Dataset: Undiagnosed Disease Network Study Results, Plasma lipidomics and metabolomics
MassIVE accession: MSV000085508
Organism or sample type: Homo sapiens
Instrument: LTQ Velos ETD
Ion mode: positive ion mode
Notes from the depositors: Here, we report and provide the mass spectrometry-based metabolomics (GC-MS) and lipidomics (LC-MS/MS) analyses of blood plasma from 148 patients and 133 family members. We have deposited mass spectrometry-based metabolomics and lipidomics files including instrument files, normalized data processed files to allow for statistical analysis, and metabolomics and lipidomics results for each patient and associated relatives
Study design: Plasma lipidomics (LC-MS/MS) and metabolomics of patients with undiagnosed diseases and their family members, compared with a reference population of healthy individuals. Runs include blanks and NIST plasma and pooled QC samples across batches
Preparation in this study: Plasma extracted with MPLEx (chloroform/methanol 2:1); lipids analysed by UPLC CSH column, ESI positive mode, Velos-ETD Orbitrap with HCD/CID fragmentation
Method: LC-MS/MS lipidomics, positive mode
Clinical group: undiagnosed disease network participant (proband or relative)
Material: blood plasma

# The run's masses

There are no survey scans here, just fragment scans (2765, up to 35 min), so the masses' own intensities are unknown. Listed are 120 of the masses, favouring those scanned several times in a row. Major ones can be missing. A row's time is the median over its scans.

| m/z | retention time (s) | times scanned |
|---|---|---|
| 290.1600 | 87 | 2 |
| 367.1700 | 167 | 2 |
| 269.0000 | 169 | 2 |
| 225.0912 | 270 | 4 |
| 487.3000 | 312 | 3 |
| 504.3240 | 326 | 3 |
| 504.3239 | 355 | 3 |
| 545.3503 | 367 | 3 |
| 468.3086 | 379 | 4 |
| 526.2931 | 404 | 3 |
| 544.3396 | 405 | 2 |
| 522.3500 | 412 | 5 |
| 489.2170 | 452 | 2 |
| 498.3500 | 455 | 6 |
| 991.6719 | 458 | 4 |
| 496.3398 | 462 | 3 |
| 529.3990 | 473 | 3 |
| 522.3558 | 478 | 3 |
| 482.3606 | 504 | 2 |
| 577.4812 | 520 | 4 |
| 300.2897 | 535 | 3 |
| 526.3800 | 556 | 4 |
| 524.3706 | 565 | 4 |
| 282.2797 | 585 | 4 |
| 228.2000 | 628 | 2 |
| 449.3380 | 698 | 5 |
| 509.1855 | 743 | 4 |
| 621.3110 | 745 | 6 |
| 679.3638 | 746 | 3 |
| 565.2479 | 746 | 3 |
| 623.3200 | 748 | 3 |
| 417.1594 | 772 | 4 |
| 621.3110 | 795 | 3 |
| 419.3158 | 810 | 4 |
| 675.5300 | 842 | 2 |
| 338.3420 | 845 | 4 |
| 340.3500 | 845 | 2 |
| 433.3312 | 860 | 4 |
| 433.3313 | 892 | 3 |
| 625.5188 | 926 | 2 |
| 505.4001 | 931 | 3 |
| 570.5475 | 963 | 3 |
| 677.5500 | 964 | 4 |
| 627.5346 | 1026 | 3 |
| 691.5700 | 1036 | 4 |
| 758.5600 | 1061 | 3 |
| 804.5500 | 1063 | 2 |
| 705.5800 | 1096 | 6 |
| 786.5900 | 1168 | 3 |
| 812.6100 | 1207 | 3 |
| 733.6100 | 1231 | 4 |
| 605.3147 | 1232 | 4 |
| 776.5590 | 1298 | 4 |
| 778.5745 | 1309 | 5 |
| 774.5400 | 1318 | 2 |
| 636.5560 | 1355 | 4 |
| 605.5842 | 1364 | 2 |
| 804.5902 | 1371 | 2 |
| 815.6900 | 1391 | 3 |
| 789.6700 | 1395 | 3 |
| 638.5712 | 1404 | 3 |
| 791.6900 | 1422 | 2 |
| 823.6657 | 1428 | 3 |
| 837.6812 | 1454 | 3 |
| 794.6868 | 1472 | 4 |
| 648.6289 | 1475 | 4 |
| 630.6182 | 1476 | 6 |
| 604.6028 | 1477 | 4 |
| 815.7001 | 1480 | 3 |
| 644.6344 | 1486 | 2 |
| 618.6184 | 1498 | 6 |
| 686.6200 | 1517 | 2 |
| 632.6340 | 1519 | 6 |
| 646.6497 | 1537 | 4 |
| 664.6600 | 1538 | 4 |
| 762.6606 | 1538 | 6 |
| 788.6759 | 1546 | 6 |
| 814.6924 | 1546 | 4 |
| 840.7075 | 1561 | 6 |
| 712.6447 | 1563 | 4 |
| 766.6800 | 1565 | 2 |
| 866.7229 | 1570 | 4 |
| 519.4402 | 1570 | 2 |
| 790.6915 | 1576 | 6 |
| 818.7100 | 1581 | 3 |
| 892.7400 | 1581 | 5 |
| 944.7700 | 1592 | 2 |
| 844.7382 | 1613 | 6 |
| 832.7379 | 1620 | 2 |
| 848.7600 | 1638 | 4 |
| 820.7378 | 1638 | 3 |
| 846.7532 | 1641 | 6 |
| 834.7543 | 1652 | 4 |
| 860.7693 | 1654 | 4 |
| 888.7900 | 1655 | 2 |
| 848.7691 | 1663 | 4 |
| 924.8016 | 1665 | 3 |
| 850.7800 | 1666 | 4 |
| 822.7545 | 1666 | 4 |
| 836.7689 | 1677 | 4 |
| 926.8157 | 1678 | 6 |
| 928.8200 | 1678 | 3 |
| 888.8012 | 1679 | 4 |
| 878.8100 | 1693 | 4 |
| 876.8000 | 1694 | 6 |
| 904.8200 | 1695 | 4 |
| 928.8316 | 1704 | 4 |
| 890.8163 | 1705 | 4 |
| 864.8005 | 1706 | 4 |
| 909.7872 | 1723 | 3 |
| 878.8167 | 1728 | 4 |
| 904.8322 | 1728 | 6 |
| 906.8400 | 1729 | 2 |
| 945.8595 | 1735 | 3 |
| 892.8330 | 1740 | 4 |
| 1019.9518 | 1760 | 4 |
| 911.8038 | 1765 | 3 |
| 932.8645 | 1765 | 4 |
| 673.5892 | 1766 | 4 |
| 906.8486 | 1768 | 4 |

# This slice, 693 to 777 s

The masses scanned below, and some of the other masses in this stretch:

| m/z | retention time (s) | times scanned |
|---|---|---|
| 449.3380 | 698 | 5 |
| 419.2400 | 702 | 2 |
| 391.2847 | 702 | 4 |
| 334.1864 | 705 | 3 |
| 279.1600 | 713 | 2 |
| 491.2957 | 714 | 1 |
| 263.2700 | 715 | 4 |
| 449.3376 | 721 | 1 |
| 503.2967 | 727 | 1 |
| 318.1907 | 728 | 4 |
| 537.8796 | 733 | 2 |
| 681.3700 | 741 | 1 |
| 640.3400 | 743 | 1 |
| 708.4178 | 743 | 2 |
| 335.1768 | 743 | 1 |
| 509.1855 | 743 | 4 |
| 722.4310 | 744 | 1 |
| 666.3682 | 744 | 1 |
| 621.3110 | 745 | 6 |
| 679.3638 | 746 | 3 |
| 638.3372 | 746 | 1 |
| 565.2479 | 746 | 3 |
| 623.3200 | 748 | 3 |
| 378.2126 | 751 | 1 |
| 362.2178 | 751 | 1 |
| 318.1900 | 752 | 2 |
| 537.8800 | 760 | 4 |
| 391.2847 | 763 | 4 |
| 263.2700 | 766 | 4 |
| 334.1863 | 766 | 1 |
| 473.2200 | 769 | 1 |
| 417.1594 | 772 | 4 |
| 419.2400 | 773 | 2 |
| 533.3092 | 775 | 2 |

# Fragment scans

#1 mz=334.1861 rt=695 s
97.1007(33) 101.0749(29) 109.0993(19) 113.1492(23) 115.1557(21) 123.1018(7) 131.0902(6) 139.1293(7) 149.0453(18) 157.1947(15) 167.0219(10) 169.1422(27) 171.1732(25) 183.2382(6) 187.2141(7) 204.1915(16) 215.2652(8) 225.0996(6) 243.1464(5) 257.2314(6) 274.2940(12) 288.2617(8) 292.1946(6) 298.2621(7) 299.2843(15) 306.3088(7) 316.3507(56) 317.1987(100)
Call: The ion is C15H28NO7+. This scan alone may not settle the call.

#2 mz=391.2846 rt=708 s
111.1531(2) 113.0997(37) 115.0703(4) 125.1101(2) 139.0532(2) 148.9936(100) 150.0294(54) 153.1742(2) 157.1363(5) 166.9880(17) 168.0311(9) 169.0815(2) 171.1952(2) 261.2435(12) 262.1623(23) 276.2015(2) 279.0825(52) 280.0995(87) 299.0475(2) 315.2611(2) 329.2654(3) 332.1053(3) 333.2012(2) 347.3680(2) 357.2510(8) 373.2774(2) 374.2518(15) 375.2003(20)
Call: Best ion formula, uncertain: C24H39O4+. This scan alone may not settle the call. Some main peaks are unassigned, so the spectrum may be mixed.

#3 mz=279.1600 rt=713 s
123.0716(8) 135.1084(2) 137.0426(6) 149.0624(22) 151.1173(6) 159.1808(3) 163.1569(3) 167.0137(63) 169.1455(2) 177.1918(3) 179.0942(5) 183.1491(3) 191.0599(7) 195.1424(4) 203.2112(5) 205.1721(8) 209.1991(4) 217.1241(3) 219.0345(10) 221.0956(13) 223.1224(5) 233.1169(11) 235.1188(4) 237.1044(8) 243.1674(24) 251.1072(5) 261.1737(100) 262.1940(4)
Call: Best ion formula, uncertain: C16H23O4+. This scan alone may not settle the call. Some main peaks are unassigned, so the spectrum may be mixed.

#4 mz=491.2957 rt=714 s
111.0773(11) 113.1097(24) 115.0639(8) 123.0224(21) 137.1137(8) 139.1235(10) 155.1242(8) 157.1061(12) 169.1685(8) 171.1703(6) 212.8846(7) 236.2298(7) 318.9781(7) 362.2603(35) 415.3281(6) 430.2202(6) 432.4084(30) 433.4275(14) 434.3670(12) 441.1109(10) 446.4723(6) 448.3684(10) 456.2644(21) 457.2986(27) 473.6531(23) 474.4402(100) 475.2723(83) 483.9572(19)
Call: Fragments with one fitting formula: 139.1235 C8H15N2+.

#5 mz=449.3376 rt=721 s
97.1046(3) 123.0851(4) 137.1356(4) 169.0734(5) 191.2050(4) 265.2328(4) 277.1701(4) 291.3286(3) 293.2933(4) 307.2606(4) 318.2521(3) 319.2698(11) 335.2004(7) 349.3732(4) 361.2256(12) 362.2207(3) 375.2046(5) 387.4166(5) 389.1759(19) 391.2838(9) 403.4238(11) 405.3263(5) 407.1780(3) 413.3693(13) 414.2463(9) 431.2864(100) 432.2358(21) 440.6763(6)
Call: Best ion formula, uncertain: C26H45N2O4+. This scan alone may not settle the call.

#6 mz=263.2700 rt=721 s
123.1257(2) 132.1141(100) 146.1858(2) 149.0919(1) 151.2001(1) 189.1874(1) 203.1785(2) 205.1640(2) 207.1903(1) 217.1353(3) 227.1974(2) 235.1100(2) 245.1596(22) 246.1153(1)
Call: Best ion formula, uncertain: C14H35N2O2+. This scan alone may not settle the call.

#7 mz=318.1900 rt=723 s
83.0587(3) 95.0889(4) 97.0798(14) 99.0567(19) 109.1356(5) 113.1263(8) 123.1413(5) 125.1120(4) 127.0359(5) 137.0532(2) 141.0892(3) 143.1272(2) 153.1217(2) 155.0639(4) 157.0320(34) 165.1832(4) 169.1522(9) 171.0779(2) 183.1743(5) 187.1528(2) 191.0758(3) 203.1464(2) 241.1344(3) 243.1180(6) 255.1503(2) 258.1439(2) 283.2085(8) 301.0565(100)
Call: The ion is C15H28NO6+. This scan alone may not settle the call. Some main peaks are unassigned, so the spectrum may be mixed.

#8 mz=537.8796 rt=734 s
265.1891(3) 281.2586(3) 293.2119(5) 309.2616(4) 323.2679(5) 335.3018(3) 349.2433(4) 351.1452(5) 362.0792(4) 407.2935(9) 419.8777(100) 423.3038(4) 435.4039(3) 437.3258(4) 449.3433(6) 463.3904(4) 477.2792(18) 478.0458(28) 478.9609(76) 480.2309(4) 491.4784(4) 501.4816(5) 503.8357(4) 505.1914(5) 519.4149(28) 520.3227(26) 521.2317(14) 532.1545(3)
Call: Likely inorganic or metal-containing ion. This scan alone may not settle the call.

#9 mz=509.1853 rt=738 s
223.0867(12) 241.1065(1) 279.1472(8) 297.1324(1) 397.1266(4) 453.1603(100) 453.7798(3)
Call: Ranked ion formulas (unconfirmed): C17H34KN4O11+ 0.16.

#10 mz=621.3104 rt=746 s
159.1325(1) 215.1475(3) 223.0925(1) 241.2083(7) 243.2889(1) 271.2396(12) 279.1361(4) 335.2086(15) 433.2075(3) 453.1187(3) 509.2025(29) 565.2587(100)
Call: The ion is C33H51O7P2+. This scan alone may not settle the call.

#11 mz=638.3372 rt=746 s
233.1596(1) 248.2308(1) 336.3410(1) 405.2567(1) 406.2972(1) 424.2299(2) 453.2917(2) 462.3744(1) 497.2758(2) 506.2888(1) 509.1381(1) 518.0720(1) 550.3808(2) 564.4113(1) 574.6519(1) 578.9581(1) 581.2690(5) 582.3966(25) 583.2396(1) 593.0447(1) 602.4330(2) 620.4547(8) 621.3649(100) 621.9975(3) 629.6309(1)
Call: The ion is C33H54NO7P2+. Another ion of the same compound would help confirm this. Some main peaks are unassigned, so the spectrum may be mixed.

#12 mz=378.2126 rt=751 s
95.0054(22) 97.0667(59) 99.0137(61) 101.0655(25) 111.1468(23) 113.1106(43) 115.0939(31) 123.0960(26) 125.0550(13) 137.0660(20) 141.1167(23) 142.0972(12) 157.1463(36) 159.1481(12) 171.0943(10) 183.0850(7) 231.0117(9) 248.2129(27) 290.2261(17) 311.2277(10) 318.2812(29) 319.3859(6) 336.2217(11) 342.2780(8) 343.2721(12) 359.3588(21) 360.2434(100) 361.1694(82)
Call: Best ion formula, uncertain: C17H32NO8+. This scan alone may not settle the call.

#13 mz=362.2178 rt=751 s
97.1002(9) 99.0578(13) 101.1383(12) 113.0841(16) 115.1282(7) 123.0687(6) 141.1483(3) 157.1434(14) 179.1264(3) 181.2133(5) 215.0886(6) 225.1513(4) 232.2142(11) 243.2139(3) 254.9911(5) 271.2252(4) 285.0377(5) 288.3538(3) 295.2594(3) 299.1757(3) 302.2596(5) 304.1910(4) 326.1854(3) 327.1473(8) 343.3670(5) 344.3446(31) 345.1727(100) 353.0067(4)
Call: Best ion formula, uncertain: C17H32NO7+. This scan alone may not settle the call.

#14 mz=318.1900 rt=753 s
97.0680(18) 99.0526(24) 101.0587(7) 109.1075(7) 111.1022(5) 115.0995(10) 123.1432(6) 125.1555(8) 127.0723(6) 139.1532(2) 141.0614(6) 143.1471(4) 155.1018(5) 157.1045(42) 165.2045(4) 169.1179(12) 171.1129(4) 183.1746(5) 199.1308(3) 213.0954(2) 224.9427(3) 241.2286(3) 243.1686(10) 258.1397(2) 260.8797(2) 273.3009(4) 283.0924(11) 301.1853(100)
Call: The ion is C15H28NO6+. This scan alone may not settle the call. Some main peaks are unassigned, so the spectrum may be mixed.

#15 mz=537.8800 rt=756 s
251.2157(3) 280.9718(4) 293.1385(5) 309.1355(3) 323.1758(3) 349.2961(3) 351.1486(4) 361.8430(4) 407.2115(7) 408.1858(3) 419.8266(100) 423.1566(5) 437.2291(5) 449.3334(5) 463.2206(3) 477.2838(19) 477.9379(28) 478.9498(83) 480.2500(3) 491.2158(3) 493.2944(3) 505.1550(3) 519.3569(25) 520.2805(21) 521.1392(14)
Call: Likely inorganic or metal-containing ion. This scan alone may not settle the call.

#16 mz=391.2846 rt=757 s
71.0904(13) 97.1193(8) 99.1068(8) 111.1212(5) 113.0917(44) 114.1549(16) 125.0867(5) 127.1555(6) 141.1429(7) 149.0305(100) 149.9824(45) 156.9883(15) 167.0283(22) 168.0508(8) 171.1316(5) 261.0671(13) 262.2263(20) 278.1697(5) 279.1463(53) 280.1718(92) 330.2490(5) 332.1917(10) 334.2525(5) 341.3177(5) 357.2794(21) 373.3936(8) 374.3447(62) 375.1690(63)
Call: Best ion formula, uncertain: C24H39O4+. This scan alone may not settle the call. Some main peaks are unassigned, so the spectrum may be mixed.

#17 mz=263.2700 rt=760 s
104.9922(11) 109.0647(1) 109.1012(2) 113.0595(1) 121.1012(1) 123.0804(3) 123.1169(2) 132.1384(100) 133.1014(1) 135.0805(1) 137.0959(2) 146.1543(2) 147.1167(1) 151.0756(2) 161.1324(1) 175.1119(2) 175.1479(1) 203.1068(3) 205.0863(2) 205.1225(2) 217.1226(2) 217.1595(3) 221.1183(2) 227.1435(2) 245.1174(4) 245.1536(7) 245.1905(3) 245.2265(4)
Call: Best ion formula, uncertain: C14H35N2O2+.
Peak assignments: 132.1384 C7H18NO+

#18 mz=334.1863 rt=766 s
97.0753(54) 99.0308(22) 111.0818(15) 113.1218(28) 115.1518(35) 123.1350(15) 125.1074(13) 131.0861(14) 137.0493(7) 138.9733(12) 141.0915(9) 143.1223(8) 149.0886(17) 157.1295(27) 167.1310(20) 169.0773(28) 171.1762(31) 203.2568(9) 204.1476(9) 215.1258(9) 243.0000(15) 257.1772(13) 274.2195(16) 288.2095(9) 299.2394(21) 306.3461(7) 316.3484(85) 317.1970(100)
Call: Fragments with one fitting formula: 141.0915 C8H13O2+, 131.0861 C10H11+, 125.1074 C7H13N2+.

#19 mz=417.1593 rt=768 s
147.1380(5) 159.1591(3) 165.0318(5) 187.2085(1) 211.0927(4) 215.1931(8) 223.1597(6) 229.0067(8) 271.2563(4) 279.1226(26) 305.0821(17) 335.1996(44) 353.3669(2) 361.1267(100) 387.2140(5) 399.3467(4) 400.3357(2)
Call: Best ion formula, uncertain: C19H31O6P2+. This scan alone may not settle the call.

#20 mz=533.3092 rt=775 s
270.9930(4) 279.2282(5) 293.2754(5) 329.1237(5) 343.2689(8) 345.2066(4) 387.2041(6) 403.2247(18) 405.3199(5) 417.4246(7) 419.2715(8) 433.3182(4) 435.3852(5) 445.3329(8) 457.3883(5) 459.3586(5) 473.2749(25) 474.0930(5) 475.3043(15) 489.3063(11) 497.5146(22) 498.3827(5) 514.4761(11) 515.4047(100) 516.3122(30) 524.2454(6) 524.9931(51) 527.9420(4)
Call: Best ion formula, uncertain: C30H45O8+. This scan alone may not settle the call.

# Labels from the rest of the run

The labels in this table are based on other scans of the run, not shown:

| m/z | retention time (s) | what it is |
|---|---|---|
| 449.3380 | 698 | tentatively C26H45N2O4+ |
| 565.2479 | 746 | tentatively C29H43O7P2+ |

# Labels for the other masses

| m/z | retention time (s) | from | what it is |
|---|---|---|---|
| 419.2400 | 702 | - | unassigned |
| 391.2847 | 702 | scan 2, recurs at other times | tentatively C24H39O4+ (the spectrum may be mixed) (perhaps background, or a peak's tail) |
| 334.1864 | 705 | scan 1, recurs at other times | probably C15H28NO7+ (perhaps background, or a peak's tail) |
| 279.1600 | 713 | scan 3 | tentatively C16H23O4+ (the spectrum may be mixed) |
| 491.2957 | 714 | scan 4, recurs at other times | unassigned (perhaps background, or a peak's tail) |
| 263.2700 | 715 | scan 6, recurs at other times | tentatively C14H35N2O2+ (perhaps background, or a peak's tail) |
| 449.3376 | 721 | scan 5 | tentatively C26H45N2O4+ |
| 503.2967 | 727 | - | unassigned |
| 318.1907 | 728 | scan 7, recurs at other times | probably C15H28NO6+ (the spectrum may be mixed) (perhaps background, or a peak's tail) |
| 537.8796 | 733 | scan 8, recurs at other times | probably an inorganic or metal-containing ion (perhaps background, or a peak's tail) |
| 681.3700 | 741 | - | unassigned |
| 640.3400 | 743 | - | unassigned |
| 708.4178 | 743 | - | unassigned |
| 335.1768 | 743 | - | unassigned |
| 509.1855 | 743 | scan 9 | unassigned |
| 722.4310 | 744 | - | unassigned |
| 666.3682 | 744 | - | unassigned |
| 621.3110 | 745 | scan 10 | probably C33H51O7P2+ |
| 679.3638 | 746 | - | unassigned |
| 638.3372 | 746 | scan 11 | probably C33H54NO7P2+ (the spectrum may be mixed) |
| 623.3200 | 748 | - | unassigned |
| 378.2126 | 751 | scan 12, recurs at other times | tentatively C17H32NO8+ (perhaps background, or a peak's tail) |
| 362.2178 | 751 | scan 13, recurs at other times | tentatively C17H32NO7+ (perhaps background, or a peak's tail) |
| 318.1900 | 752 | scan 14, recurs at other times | probably C15H28NO6+ (the spectrum may be mixed) (perhaps background, or a peak's tail) |
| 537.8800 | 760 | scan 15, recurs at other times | probably an inorganic or metal-containing ion (perhaps background, or a peak's tail) |
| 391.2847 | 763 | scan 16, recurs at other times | tentatively C24H39O4+ (the spectrum may be mixed) (perhaps background, or a peak's tail) |
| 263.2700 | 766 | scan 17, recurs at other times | tentatively C14H35N2O2+ (perhaps background, or a peak's tail) |
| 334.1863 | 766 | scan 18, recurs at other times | unassigned (perhaps background, or a peak's tail) |
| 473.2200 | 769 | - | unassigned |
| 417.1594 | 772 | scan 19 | tentatively C19H31O6P2+ |
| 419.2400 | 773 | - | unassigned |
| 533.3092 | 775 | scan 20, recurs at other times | tentatively C30H45O8+ (perhaps background, or a peak's tail) |